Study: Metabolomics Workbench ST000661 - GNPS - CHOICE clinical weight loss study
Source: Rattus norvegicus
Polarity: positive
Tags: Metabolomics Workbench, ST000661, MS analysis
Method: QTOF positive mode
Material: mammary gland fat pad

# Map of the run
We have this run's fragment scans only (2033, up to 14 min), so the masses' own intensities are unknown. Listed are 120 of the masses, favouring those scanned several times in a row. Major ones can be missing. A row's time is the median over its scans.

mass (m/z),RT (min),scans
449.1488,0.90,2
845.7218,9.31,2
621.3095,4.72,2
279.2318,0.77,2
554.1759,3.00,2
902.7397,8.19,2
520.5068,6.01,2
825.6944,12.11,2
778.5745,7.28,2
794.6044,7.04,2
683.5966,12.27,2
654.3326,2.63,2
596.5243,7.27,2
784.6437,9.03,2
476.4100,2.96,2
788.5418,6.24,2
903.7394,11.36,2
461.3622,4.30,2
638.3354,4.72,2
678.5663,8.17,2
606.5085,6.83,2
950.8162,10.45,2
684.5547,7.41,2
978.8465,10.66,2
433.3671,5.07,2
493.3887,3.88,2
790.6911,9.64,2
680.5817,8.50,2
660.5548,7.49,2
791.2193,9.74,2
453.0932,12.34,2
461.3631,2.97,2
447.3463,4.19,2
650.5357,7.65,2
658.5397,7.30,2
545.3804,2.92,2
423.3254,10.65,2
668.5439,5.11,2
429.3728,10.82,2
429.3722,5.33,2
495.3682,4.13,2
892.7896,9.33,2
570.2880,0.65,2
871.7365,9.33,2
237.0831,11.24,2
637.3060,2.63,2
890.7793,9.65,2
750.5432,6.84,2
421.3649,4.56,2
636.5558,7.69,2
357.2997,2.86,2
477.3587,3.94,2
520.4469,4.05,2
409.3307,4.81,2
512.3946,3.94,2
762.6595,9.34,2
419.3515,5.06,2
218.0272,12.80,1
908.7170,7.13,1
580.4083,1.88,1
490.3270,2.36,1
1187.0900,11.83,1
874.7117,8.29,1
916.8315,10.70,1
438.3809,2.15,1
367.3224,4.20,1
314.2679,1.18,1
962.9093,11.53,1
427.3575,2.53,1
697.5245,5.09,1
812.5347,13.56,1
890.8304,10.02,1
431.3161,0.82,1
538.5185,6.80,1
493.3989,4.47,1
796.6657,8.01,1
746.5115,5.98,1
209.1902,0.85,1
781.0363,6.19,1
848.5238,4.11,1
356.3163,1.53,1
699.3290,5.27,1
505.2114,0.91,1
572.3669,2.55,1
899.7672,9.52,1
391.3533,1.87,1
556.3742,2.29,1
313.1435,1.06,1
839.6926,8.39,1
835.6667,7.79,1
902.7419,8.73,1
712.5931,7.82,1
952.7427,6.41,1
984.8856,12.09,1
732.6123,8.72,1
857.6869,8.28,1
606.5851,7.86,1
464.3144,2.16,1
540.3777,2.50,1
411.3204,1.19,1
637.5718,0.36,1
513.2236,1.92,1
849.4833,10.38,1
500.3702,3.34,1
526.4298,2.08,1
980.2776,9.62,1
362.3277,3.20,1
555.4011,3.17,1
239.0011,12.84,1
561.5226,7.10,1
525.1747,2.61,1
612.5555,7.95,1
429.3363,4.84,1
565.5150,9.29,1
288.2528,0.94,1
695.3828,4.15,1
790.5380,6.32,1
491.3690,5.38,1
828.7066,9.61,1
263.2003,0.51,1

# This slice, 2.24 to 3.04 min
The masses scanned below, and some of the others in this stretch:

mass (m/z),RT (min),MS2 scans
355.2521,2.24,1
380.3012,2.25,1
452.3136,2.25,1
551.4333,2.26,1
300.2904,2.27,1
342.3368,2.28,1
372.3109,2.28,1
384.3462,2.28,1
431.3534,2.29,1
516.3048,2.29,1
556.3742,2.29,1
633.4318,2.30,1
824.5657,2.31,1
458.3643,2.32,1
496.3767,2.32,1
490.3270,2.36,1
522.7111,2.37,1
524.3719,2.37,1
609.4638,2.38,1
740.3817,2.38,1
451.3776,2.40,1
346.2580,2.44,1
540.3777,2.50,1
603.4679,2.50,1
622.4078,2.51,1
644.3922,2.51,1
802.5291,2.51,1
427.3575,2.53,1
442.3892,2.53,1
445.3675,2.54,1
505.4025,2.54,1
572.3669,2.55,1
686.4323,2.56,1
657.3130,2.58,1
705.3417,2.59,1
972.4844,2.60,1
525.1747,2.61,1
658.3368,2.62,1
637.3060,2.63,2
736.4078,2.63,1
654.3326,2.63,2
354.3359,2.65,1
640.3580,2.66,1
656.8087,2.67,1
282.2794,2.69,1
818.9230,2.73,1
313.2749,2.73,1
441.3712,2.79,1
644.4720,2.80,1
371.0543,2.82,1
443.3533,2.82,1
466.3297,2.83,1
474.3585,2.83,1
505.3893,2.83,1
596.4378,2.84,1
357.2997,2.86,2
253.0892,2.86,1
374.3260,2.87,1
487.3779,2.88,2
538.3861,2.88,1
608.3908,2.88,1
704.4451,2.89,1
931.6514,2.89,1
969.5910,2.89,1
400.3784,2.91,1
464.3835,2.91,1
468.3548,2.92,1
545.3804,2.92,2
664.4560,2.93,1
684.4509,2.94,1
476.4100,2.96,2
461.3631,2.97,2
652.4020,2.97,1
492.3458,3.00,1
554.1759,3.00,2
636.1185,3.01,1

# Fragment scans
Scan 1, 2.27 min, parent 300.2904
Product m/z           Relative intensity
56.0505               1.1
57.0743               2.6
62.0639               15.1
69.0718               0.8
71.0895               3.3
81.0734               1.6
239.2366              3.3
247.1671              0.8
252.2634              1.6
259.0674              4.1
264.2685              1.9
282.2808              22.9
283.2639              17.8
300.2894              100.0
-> Ion C18H38NO2+, likely [M+H]+ of C18H37NO2; structure open. Confidence 0.98.
Fragment ions:
  56.0505: C3H6N+
  239.2366: C16H31O+
  264.2685: C18H34N+
  282.2808: C18H36NO+
  283.2639: C18H35O2+
  300.2894: precursor

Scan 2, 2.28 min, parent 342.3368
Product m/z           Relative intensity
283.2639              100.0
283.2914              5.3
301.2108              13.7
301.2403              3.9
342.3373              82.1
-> Best ion formula, uncertain: C21H44NO2+. Confidence 0.87.
Fragment ions:
  283.2639: C18H35O2+
  342.3373: precursor

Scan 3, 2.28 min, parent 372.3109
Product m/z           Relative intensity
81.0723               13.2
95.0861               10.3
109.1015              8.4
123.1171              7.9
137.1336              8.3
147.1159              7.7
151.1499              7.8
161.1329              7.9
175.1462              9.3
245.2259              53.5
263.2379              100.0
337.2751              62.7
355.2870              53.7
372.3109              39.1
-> Ion formula C21H42NO4+; adduct and structure open. Confidence 1.00. Likely class: Fatty Acyls.
Fragment ions:
  95.0861: C7H11+
  109.1015: C8H13+
  123.1171: C9H15+
  137.1336: C10H17+
  161.1329: C12H17+
  245.2259: C18H29+
  263.2379: C18H31O+
  337.2751: C21H37O3+
  355.2870: C21H39O4+
  372.3109: precursor

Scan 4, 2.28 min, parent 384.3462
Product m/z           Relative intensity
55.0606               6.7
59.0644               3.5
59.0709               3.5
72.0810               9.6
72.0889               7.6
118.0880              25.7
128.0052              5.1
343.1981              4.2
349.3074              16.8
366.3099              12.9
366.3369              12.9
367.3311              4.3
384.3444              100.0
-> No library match. Formula: undetermined. Precursor loses H2O to 366.3369. Low-mass fragments fit 72.0810 C4H10N+.

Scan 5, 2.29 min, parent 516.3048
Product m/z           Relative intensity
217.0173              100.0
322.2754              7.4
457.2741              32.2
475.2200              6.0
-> Tentatively the lipid LPC 16:1 (C24H48NO7P, [M+Na]+). Confidence 0.66.
Fragment ions:
  322.2754: C20H36NO2+
  457.2741: C24H42O6P+

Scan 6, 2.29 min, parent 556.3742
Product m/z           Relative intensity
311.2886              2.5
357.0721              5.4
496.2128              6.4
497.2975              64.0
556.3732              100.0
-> Best ion formula, uncertain: C28H56NNaO6P+. This ion alone may not settle the call.

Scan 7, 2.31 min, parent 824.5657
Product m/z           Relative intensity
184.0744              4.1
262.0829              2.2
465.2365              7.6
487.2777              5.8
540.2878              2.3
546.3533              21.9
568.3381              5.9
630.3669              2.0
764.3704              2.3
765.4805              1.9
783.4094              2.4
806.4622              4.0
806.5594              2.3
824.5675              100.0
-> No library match. Formula: undetermined. Precursor loses H2O to 806.5594.

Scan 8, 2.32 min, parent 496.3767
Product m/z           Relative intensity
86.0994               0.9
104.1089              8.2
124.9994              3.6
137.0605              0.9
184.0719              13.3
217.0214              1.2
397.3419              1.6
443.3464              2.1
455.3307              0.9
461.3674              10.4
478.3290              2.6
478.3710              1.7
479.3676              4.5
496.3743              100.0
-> Ion formula C25H55NO6P+; adduct and structure open.

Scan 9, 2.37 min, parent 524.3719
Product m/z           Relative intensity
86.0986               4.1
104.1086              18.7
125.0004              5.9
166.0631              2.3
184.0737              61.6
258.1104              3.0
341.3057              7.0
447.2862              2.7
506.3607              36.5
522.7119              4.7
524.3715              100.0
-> Lipid: LPC 18:0 (C26H54NO7P, [M+H]+).
Fragment ions:
  125.0004: C2H6O4P+
  184.0737: C5H15NO4P+
  258.1104: C8H21NO6P+
  341.3057: C21H41O3+
  447.2862: C23H44O6P+
  506.3607: C26H53NO6P+
  524.3715: precursor

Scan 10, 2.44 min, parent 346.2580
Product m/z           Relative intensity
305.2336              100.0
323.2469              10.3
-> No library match. Tentative formulas, best first: C18H36NO5+ 0.35.

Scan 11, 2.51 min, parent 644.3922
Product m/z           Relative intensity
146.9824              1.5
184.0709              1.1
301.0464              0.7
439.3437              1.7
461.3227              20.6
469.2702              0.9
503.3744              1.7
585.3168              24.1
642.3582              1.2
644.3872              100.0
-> Tentatively the lipid PC 23:1;O (C31H60NO9P, [M+Na]+). Confidence 0.54.
Fragment ions:
  146.9824: C2H5NaO4P+
  439.3437: C26H47O5+
  461.3227: C26H46NaO5+
  585.3168: C28H51NaO9P+
  644.3872: precursor

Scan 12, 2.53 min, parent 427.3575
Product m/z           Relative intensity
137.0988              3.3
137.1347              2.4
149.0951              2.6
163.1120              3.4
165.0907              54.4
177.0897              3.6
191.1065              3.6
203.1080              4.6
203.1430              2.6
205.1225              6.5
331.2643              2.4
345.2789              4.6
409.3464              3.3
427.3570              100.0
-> Ion formula C29H47O2+; adduct and structure open. Confidence 0.99.
Fragment ions:
  163.1120: C11H15O+
  165.0907: C10H13O2+
  191.1065: C12H15O2+
  203.1080: C13H15O2+
  203.1430: C14H19O+
  205.1225: C13H17O2+
  331.2643: C22H35O2+
  345.2789: C23H37O2+
  409.3464: C29H45O+
  427.3570: precursor

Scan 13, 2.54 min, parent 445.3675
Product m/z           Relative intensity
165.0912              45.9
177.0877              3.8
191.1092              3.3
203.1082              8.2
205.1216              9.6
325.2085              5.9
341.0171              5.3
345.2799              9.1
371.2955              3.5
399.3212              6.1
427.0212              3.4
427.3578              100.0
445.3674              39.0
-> Ion formula C29H49O3+; adduct and structure open. Confidence 1.00.
Fragment ions:
  165.0912: C10H13O2+
  203.1082: C13H15O2+
  205.1216: C13H17O2+
  345.2799: C23H37O2+
  427.3578: C29H47O2+
  445.3674: precursor

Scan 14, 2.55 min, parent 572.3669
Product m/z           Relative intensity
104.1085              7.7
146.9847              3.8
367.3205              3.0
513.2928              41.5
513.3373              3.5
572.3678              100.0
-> Best ion formula, uncertain: C28H56NNaO7P+. This ion alone may not settle the call.

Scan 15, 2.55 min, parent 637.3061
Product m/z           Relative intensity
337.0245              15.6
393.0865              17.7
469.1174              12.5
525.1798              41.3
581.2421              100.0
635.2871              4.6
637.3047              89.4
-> Best ion formula, uncertain: C33H51O8P2+. This ion alone may not settle the call. Confidence 0.73.
Fragment ions:
  337.0245: C11H15O8P2+
  393.0865: C15H23O8P2+
  469.1174: C21H27O8P2+
  525.1798: C25H35O8P2+
  581.2421: C29H43O8P2+
  637.3047: precursor

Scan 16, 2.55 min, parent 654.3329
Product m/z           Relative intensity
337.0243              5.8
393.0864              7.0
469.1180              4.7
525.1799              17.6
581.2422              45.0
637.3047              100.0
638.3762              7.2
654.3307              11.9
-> Tentatively CC(C)(C)c1ccc(OP2(=O)OCC3(CO2)COP(=O)(Oc2ccc(C(C)(C)C)cc2C(C)(C)C)OC3)c(C(C)(C)C)c1 (C33H50O8P2, [M+NH4]+). Confidence 0.63.
Fragment ions:
  337.0243: C11H15O8P2+
  393.0864: C15H23O8P2+
  469.1180: C21H27O8P2+
  525.1799: C25H35O8P2+
  581.2422: C29H43O8P2+
  637.3047: C33H51O8P2+
  654.3307: precursor
Structure candidates for C33H50O8P2 [M+NH4]+, most likely first:
  0.63 CC(C)(C)c1ccc(OP2(=O)OCC3(CO2)COP(=O)(Oc2ccc(C(C)(C)C)cc2C(C)(C)C)OC3)c(C(C)(C)C)c1
  0.37 other

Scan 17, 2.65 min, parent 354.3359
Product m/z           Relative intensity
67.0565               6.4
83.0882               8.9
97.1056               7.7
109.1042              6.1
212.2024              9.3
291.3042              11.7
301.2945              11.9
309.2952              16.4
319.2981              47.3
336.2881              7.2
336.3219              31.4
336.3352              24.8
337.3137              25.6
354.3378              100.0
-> Ion formula C22H44NO2+; adduct and structure open. A better scan would help confirm this.

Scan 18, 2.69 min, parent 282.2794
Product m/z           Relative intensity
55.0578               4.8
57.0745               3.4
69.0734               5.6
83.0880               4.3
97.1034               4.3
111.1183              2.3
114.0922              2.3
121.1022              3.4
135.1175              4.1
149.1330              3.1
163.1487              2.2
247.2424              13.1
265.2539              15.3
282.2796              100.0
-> Ion C18H36NO+, likely [M+H]+ of C18H35NO; structure open. Confidence 0.90.
Fragment ions:
  114.0922: C6H12NO+
  121.1022: C9H13+
  135.1175: C10H15+
  149.1330: C11H17+
  247.2424: C18H31+
  265.2539: C18H33O+
  282.2796: precursor

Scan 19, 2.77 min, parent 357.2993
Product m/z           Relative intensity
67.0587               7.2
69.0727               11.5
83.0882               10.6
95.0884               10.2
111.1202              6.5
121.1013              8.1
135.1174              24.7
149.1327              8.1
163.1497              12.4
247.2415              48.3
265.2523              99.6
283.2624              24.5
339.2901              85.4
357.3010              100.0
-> C21H40O4, seen as [M+H]+: MG 18:1.
Fragment ions:
  121.1013: C9H13+
  135.1174: C10H15+
  149.1327: C11H17+
  247.2415: C18H31+
  265.2523: C18H33O+
  283.2624: C18H35O2+
  339.2901: C21H39O3+
  357.3010: precursor

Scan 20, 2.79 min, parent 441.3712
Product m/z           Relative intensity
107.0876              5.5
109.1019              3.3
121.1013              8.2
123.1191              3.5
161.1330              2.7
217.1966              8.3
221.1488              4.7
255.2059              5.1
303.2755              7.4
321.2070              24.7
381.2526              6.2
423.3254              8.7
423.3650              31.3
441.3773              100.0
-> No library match. Formula: undetermined. Low-mass fragments fit 161.1330 C12H17+, 121.1013 C9H13+, 109.1019 C8H13+.

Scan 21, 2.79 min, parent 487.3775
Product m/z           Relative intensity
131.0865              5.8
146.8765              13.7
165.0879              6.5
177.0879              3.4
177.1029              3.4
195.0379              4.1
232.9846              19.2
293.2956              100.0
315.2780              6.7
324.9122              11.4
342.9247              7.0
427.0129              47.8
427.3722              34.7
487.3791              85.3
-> Best ion formula, uncertain: C31H51O4+. This ion alone may not settle the call. Much of the strong signal is not assigned to this ion.

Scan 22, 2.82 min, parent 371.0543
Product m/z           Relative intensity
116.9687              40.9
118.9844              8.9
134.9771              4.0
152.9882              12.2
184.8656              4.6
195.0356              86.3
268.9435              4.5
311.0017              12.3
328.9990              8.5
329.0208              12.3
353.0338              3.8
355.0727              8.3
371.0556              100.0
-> Likely metal adduct ion. Confidence 0.78.

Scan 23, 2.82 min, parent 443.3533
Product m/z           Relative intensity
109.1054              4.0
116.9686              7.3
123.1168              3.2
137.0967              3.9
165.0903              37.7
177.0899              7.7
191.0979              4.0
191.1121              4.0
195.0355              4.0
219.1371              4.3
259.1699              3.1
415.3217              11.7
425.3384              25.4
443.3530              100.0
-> Best ion formula, uncertain: C29H47O3+. A better scan would help confirm this.

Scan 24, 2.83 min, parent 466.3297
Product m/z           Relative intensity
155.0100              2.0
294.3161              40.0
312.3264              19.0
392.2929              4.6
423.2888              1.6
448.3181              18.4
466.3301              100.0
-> Ion formula C23H49NO6P+; adduct and structure open. Confidence 1.00.
Fragment ions:
  155.0100: C3H8O5P+
  294.3161: C20H40N+
  312.3264: C20H42NO+
  392.2929: C20H43NO4P+
  448.3181: C23H47NO5P+
  466.3301: precursor

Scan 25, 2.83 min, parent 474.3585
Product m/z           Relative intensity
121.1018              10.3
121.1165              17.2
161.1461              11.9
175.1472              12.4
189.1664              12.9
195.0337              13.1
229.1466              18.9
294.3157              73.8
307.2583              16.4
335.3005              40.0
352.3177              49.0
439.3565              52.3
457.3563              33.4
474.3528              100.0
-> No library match. Formula: undetermined. Low-mass fragments fit 121.1018 C9H13+.

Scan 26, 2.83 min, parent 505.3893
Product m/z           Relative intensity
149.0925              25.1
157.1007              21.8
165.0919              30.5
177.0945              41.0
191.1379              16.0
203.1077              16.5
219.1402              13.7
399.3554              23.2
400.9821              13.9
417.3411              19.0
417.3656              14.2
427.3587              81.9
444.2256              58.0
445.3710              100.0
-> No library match. Formula: undetermined. Precursor loses C2H4O2 to 445.3710. Low-mass fragments fit 149.0925 C5H13N2O3+.

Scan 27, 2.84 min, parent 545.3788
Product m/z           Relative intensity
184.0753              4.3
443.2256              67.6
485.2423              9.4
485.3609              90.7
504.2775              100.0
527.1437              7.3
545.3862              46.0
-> Best ion formula, uncertain: C31H54NaO6+. A better scan would help confirm this.

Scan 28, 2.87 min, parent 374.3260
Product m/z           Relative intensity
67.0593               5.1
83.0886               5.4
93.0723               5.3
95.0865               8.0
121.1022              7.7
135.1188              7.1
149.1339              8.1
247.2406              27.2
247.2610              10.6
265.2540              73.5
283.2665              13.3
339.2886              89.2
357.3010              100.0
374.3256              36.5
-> Comes out with scan 19, and together they fit one molecule, C21H40O4, as [M+H]+ there and [M+NH4]+ here. Lipid MG 18:1 (C21H40O4, [M+NH4]+); chains and positions are not fixed. Confidence 0.90.
Fragment ions:
  95.0865: C7H11+
  121.1022: C9H13+
  149.1339: C11H17+
  265.2540: C18H33O+
  339.2886: C21H39O3+
  357.3010: C21H41O4+
  374.3256: precursor

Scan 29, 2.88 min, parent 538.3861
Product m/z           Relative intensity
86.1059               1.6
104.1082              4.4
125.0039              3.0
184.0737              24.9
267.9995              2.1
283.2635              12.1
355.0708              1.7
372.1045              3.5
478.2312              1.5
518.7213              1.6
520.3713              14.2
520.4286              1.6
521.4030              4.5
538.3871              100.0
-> Level 3: LPC 19:0 | C27H56NO7P | [M+H]+.
Fragment ions:
  104.1082: C5H14NO+
  184.0737: C5H15NO4P+
  283.2635: C18H35O2+
  538.3871: precursor

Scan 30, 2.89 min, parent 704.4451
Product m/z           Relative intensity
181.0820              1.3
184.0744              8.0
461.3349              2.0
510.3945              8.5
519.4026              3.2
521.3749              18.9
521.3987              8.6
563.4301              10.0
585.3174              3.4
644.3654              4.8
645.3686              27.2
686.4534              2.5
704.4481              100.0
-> Best ion formula, uncertain: C34H68NNaO10P+. Confidence 0.47.
Fragment ions:
  563.4301: C32H60NaO6+
  704.4481: precursor

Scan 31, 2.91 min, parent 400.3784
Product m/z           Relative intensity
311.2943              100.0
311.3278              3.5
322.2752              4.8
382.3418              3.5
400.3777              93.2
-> Ion C24H50NO3+, likely [M]+ of C24H50NO3; structure open. Confidence 0.82.
Fragment ions:
  311.2943: C20H39O2+
  400.3777: precursor
Structure candidates for C24H50NO3 [M]+, most likely first:
  0.49 2-hydroxyethyl-dimethyl-(2-octadecanoyloxyethyl)azanium, CCCCCCCCCCCCCCCCCC(=O)OCC[N+](C)(C)CCO
  0.51 other

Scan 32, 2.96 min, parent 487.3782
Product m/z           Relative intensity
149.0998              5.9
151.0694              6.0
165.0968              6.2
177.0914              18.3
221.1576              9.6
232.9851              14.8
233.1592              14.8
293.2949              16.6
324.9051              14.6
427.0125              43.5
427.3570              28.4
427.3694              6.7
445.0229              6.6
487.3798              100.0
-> Best ion formula, uncertain: C31H51O4+.

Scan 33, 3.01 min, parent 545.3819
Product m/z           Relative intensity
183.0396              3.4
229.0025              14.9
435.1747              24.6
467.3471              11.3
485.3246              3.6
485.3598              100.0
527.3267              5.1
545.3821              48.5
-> Ion C31H54NaO6+, likely [M+Na]+ of C31H54O6; structure open. Confidence 0.90.
Fragment ions:
  485.3598: C29H50NaO4+
  545.3821: precursor

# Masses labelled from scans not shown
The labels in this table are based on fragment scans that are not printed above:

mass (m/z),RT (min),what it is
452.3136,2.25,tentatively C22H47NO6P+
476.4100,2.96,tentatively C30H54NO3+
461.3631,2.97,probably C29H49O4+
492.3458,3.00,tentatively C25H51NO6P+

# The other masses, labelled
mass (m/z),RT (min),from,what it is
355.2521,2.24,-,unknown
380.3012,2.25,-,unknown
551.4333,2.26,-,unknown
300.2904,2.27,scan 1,probably C18H37NO2 [M+H]+
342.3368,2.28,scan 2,tentatively C21H44NO2+
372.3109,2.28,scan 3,C21H42NO4+
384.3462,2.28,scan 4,unknown
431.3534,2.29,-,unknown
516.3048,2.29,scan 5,"tentatively LPC 16:1, C24H48NO7P [M+Na]+"
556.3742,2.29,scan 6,tentatively C28H56NNaO6P+
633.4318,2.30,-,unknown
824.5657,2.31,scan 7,unknown
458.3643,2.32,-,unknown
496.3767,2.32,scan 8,probably C25H55NO6P+
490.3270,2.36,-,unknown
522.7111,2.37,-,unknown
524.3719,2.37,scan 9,"LPC 18:0, C26H54NO7P [M+H]+"
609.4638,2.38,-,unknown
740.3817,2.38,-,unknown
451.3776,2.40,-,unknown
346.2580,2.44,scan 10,unknown
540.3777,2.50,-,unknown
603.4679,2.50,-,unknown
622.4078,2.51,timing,probably [M+H]+ of the molecule that gives 644.3922 (tentatively PC 23:1;O)
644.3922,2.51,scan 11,"tentatively PC 23:1;O, C31H60NO9P [M+Na]+"
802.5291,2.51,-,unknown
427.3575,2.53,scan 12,C29H47O2+
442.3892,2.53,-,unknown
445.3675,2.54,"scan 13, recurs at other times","C29H49O3+ (perhaps background, or a peak's tail)"
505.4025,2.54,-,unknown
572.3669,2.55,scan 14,tentatively C28H56NNaO7P+
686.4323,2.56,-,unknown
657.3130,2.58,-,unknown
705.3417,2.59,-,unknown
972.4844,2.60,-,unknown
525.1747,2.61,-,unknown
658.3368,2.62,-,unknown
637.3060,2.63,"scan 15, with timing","probably [M+H]+ of the molecule that gives 654.3326 (C33H50O8P2), usually a lab contaminant"
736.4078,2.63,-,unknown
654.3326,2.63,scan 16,"tentatively CC(C)(C)c1ccc(OP2(=O)OCC3(CO2)COP(=O)(Oc2ccc(C(C)(C)C)cc2C(C)(C)C)OC3)c(C(C)(C)C)c1, C33H50O8P2 [M+NH4]+, usually a lab contaminant"
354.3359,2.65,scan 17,probably C22H44NO2+
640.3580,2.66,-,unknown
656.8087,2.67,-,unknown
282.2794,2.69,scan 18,probably C18H35NO [M+H]+
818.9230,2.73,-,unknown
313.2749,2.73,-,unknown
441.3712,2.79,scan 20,unknown
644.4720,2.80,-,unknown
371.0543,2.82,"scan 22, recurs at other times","probably a metal adduct ion (perhaps background, or a peak's tail)"
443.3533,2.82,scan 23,tentatively C29H47O3+
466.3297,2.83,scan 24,C23H49NO6P+
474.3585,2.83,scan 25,unknown
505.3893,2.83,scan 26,unknown
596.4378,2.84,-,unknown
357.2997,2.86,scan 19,"putatively MG 18:1, C21H40O4 [M+H]+"
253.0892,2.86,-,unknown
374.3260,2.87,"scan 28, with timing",probably [M+NH4]+ of the molecule that gives 357.2997 (putatively MG 18:1)
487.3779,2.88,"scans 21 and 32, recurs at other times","tentatively C31H51O4+ (the spectrum may be mixed) (perhaps background, or a peak's tail)"
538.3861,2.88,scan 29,"LPC 19:0, C27H56NO7P [M+H]+"
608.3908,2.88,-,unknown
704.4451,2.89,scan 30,tentatively C34H68NNaO10P+
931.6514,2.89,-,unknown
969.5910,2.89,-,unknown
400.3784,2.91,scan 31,probably C24H50NO3 [M]+
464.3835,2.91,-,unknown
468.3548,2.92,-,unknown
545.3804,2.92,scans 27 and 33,probably C31H54O6 [M+Na]+
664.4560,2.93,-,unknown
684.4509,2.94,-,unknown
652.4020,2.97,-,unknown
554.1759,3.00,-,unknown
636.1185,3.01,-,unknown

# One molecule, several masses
- At 2.51 min, 2 masses probably come from one molecule, tentatively PC 23:1;O (C31H60NO9P): 644.3922 [M+Na]+ and 622.4078 [M+H]+.
- At 2.63 min, 2 masses probably come from one molecule, tentatively CC(C)(C)c1ccc(OP2(=O)OCC3(CO2)COP(=O)(Oc2ccc(C(C)(C)C)cc2C(C)(C)C)OC3)c(C(C)(C)C)c1 (C33H50O8P2), usually a lab contaminant: 654.3326 [M+NH4]+ and 637.3060 [M+H]+.
- At 2.86 min, 2 masses probably come from one molecule, putatively MG 18:1 (C21H40O4): 357.2997 [M+H]+ and 374.3260 [M+NH4]+.